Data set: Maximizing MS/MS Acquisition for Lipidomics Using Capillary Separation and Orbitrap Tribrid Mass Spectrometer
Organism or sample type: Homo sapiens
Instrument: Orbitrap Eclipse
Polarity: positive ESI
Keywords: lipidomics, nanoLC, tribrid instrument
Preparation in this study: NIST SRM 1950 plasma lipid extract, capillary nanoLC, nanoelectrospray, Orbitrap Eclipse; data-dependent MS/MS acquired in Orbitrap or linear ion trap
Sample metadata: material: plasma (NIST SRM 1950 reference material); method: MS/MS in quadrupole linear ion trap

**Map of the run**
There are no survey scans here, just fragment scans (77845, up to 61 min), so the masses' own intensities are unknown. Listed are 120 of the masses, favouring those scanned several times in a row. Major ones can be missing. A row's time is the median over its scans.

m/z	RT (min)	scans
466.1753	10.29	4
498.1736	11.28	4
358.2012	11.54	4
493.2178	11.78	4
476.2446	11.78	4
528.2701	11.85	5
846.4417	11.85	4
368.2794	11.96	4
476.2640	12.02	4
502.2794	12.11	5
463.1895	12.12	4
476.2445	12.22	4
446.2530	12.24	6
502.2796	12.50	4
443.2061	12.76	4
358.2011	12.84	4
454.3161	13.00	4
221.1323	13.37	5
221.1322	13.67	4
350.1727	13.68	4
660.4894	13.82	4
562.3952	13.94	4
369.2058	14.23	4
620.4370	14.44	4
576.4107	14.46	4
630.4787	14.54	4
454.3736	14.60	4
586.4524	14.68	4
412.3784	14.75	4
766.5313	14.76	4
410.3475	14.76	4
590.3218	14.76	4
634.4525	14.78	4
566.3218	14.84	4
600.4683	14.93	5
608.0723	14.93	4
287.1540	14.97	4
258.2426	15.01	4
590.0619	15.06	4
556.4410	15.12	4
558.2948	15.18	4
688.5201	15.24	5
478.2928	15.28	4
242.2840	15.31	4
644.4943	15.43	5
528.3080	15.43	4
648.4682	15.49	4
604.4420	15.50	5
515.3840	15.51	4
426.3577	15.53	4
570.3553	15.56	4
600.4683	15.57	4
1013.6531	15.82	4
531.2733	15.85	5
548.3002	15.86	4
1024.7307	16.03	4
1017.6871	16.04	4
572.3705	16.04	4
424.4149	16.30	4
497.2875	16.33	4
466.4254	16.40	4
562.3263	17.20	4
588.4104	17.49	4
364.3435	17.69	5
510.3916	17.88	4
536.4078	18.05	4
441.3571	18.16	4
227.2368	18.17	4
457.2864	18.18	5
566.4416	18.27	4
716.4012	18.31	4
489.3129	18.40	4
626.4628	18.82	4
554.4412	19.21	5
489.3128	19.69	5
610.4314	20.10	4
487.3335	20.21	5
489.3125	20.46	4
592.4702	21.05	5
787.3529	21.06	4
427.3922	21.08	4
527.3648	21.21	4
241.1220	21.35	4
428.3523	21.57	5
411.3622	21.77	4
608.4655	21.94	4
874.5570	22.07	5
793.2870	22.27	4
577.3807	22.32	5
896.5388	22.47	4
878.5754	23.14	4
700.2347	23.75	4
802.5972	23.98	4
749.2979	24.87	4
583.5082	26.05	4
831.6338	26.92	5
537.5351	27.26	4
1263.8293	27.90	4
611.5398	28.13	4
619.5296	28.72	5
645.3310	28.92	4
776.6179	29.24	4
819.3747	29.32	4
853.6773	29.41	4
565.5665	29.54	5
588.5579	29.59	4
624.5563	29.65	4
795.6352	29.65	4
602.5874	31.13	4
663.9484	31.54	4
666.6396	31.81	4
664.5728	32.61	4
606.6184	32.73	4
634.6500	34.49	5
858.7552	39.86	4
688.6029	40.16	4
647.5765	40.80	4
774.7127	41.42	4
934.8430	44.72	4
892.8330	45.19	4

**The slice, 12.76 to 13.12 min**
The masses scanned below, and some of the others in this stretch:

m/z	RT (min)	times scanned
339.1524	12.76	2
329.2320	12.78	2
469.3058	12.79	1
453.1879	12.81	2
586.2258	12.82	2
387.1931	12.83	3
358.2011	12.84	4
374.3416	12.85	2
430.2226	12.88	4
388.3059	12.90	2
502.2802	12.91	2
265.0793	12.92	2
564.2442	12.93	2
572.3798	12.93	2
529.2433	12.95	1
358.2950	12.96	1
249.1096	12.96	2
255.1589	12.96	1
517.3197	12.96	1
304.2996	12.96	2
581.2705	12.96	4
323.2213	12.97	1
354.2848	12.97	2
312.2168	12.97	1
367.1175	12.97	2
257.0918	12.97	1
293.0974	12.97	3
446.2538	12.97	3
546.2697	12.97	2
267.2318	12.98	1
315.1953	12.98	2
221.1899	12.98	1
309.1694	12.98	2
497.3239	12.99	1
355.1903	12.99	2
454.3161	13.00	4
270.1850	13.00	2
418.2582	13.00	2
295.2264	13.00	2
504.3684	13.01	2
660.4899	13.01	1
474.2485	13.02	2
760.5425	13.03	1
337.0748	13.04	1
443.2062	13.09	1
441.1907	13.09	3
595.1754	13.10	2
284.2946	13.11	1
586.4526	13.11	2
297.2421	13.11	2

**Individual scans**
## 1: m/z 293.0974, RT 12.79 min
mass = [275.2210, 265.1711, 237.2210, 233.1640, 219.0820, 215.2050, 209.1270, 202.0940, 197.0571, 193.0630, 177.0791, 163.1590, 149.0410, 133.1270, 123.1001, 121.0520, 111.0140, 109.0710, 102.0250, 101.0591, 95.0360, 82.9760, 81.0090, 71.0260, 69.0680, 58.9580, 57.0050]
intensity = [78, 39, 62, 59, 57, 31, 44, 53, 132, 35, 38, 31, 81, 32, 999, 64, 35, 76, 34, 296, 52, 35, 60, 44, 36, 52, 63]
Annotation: Ion formula C19H14FO2+; adduct and structure open. This scan alone may not settle the call.

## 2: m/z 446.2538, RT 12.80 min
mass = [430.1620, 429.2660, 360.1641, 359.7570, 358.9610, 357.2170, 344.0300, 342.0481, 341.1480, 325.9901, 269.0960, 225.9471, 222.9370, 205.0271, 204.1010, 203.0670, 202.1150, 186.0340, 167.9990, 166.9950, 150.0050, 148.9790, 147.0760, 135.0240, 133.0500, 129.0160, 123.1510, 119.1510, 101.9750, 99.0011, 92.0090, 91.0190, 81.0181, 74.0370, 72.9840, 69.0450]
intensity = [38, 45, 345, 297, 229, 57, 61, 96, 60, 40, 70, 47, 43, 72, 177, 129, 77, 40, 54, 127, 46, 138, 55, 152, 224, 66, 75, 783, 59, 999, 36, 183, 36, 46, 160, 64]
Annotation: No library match. No formula scored well.

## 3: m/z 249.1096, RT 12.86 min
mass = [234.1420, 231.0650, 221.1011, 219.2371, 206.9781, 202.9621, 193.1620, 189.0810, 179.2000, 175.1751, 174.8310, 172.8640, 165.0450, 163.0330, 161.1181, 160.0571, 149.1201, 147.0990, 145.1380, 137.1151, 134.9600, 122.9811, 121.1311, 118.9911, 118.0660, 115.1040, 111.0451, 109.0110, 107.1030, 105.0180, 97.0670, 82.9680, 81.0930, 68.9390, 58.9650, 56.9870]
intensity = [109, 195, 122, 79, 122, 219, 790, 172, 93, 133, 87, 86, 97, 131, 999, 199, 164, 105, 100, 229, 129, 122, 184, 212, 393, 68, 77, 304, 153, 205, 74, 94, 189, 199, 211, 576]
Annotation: Tentative composition C12H18NaO4+. Some main peaks are unassigned, so the spectrum may be mixed.

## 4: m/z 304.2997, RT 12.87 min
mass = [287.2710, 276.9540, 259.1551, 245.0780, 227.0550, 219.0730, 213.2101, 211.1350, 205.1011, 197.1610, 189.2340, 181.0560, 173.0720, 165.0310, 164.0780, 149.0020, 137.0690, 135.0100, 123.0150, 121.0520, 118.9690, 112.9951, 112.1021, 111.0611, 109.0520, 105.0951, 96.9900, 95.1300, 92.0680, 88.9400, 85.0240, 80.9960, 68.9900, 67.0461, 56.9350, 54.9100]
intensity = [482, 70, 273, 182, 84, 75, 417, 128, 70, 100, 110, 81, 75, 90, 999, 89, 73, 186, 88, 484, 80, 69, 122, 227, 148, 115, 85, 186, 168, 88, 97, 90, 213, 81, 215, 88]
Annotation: Tentative composition C21H38N+. Some main peaks are unassigned, so the spectrum may be mixed.

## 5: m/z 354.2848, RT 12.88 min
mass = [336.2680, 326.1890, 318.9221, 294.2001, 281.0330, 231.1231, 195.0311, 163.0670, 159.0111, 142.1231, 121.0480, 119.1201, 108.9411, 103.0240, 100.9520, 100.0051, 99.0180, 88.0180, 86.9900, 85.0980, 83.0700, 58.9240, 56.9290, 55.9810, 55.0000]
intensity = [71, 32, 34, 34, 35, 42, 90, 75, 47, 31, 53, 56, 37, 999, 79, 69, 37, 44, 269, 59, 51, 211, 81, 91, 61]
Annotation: Ion formula C17H40NO6+; adduct and structure open. This scan alone may not settle the call. Some main peaks are unassigned, so the spectrum may be mixed.

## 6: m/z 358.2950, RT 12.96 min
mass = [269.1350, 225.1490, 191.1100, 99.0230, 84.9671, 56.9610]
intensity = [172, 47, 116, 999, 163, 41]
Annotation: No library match. Tentative formulas, best first: C20H40NO4+ 0.18.

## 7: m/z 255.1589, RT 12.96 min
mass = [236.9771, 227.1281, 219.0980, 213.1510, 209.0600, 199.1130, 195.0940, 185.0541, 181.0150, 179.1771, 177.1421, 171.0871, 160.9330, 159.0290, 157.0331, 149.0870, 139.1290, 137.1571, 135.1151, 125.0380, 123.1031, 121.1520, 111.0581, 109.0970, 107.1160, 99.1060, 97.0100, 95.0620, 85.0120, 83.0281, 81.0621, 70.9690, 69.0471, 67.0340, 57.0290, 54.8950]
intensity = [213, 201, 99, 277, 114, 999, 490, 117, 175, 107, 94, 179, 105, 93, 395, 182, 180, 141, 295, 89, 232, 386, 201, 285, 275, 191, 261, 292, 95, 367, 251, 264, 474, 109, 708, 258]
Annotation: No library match. No formula scored well. Precursor loses C2H4 to 227.1281.

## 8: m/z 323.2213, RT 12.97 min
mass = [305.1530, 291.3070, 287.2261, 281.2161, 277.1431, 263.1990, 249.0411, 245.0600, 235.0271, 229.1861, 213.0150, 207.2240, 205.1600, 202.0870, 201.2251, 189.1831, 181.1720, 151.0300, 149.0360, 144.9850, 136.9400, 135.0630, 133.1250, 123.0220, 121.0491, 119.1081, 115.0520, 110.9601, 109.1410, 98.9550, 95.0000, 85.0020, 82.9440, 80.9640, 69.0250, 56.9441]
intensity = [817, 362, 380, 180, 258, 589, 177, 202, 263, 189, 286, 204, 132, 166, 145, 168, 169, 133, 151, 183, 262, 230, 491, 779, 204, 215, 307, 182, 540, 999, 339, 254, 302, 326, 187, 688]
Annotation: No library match. No formula scored well. Precursor loses C2H4O2 to 263.1990.

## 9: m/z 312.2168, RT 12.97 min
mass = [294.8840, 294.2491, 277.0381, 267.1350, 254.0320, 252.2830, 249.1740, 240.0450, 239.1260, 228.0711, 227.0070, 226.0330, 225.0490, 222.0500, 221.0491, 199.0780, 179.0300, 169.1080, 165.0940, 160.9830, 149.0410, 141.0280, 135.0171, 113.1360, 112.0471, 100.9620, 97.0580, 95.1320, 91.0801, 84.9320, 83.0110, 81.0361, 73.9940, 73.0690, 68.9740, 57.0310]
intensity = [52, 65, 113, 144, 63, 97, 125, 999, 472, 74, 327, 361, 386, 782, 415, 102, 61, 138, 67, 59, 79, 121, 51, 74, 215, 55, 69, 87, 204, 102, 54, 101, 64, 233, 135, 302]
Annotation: Tentative composition C17H30NO4+. Some main peaks are unassigned, so the spectrum may be mixed.

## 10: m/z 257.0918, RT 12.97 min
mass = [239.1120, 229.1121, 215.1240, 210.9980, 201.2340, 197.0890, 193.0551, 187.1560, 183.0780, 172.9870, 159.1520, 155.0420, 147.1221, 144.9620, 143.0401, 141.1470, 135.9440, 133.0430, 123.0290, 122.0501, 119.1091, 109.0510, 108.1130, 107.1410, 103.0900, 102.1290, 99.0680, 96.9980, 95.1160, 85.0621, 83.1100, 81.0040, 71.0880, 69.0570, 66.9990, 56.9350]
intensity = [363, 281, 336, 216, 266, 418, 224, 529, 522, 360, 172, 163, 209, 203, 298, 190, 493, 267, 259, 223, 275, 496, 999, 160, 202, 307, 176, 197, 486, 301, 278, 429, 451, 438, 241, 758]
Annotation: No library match. No formula scored well.

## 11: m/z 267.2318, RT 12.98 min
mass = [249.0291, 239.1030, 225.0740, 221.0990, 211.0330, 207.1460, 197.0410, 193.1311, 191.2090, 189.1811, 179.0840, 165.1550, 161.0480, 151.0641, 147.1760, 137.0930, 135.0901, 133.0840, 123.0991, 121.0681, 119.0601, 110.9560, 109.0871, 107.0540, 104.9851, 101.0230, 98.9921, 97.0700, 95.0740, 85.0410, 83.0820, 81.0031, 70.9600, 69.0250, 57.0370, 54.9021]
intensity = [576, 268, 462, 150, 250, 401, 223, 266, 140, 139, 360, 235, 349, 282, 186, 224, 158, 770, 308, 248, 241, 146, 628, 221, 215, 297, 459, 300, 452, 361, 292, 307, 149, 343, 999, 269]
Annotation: Tentative composition C17H31O2+. Some main peaks are unassigned, so the spectrum may be mixed.

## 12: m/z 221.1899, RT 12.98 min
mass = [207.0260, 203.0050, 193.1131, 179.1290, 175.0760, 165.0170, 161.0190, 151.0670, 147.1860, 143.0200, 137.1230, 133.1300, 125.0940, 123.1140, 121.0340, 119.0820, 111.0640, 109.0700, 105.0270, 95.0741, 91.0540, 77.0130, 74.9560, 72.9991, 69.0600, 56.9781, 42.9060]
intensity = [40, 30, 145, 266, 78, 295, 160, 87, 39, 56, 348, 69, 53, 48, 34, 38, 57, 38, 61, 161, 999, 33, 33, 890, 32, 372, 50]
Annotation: C15H25O+; most likely C15H24O as [M+H]+. No structure assigned. Some main peaks are unassigned, so the spectrum may be mixed.

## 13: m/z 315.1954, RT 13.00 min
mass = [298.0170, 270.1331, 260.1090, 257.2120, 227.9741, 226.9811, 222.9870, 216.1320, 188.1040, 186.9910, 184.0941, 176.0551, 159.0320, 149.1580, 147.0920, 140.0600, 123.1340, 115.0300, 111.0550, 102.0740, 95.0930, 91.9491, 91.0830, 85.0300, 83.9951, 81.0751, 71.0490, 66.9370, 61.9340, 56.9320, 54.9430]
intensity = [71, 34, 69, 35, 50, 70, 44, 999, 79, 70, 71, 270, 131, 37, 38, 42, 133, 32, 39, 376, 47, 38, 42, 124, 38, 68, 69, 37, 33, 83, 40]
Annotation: Tentative composition C20H27O3+. Some main peaks are unassigned, so the spectrum may be mixed.

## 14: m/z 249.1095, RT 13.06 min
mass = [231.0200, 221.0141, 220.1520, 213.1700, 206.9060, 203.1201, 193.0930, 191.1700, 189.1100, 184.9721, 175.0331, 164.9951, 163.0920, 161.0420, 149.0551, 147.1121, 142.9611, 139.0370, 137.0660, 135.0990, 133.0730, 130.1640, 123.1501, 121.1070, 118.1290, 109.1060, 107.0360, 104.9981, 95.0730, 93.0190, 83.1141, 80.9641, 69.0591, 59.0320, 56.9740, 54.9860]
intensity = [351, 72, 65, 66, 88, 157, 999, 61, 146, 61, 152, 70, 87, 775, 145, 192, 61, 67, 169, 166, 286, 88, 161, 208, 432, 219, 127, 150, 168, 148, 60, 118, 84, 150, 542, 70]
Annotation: Tentative composition C12H18NaO4+. Another ion of the same compound would help confirm this. Some main peaks are unassigned, so the spectrum may be mixed.

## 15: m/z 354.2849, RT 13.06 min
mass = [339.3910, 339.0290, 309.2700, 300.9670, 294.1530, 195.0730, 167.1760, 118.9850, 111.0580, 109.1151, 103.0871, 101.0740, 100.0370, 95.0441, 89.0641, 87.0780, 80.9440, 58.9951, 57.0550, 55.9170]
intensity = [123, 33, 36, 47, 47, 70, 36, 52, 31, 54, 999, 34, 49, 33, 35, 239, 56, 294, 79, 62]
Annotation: Ion formula C17H40NO6+; adduct and structure open. This scan alone may not settle the call. Some main peaks are unassigned, so the spectrum may be mixed.

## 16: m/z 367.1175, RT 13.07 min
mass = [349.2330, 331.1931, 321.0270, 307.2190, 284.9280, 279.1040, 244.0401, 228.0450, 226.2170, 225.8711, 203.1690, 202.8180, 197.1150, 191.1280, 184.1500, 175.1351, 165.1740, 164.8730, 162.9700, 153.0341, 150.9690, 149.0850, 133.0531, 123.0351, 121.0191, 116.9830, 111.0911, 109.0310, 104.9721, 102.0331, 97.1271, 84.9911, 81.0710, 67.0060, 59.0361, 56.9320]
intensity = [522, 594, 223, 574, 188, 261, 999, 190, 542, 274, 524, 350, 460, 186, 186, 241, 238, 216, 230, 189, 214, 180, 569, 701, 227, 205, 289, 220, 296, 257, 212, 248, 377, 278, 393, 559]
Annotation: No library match. No formula scored well.

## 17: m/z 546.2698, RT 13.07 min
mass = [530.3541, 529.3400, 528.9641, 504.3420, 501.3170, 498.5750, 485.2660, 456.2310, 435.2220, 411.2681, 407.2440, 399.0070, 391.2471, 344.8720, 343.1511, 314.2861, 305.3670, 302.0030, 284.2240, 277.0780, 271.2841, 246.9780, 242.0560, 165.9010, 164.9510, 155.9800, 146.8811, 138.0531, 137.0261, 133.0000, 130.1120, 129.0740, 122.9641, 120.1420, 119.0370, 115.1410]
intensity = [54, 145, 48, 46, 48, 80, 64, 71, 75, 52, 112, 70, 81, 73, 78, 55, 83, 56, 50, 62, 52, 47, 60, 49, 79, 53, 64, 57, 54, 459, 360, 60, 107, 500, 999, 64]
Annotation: Tentative composition C29H40NO9+. (p = 0.66).
Fragment ions:
m/z 407.2440 C26H33NO3+•
m/z 391.2471 C23H35O5+ (loss of C6H5NO4)
m/z 119.0370 C7H5NO+•

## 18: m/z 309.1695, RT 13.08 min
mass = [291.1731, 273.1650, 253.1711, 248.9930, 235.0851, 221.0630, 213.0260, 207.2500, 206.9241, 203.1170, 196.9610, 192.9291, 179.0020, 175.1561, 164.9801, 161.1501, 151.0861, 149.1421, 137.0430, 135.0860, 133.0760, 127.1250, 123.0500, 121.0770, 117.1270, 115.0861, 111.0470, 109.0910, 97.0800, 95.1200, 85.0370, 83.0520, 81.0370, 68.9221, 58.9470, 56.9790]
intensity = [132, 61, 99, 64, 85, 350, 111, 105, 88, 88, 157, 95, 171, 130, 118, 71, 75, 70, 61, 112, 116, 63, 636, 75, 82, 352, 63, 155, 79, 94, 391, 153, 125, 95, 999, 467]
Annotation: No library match. No formula scored well.

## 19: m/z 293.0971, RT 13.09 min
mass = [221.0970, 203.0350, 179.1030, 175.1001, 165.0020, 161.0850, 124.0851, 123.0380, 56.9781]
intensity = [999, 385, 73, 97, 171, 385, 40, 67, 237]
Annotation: Ion formula C19H14FO2+; adduct and structure open. This scan alone may not settle the call. Some main peaks are unassigned, so the spectrum may be mixed.

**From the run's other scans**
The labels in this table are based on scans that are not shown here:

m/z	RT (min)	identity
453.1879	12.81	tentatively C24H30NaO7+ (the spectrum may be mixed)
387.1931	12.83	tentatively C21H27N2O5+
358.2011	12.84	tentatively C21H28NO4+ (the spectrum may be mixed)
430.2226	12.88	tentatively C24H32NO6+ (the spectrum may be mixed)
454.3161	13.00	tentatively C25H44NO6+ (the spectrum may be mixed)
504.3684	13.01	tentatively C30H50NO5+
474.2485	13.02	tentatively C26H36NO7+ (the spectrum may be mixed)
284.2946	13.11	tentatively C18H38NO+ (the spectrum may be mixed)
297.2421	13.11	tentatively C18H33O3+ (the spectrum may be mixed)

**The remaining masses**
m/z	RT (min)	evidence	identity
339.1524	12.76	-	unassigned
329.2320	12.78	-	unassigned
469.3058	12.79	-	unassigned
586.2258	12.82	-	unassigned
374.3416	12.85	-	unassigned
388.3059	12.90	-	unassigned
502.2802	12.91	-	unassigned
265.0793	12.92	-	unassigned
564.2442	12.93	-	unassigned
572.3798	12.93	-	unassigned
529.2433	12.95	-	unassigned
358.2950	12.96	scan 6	unassigned
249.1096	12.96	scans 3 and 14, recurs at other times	tentatively C12H18NaO4+ (the spectrum may be mixed) (perhaps background, or a peak's tail)
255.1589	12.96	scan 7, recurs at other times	unassigned (perhaps background, or a peak's tail)
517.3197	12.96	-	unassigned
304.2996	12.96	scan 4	tentatively C21H38N+ (the spectrum may be mixed)
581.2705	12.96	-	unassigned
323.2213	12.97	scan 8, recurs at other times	unassigned (perhaps background, or a peak's tail)
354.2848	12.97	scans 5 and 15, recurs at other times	probably C17H40NO6+ (the spectrum may be mixed) (perhaps background, or a peak's tail)
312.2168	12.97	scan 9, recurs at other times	tentatively C17H30NO4+ (the spectrum may be mixed) (perhaps background, or a peak's tail)
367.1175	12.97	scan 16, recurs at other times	unassigned (perhaps background, or a peak's tail)
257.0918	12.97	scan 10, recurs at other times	unassigned (perhaps background, or a peak's tail)
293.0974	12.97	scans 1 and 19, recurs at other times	probably C19H14FO2+ (perhaps background, or a peak's tail)
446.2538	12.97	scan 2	unassigned
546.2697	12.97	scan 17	tentatively C29H40NO9+
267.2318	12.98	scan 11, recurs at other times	tentatively C17H31O2+ (the spectrum may be mixed) (perhaps background, or a peak's tail)
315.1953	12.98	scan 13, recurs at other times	tentatively C20H27O3+ (the spectrum may be mixed) (perhaps background, or a peak's tail)
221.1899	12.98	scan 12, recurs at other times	probably C15H24O [M+H]+ (the spectrum may be mixed) (perhaps background, or a peak's tail)
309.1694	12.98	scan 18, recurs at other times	unassigned (perhaps background, or a peak's tail)
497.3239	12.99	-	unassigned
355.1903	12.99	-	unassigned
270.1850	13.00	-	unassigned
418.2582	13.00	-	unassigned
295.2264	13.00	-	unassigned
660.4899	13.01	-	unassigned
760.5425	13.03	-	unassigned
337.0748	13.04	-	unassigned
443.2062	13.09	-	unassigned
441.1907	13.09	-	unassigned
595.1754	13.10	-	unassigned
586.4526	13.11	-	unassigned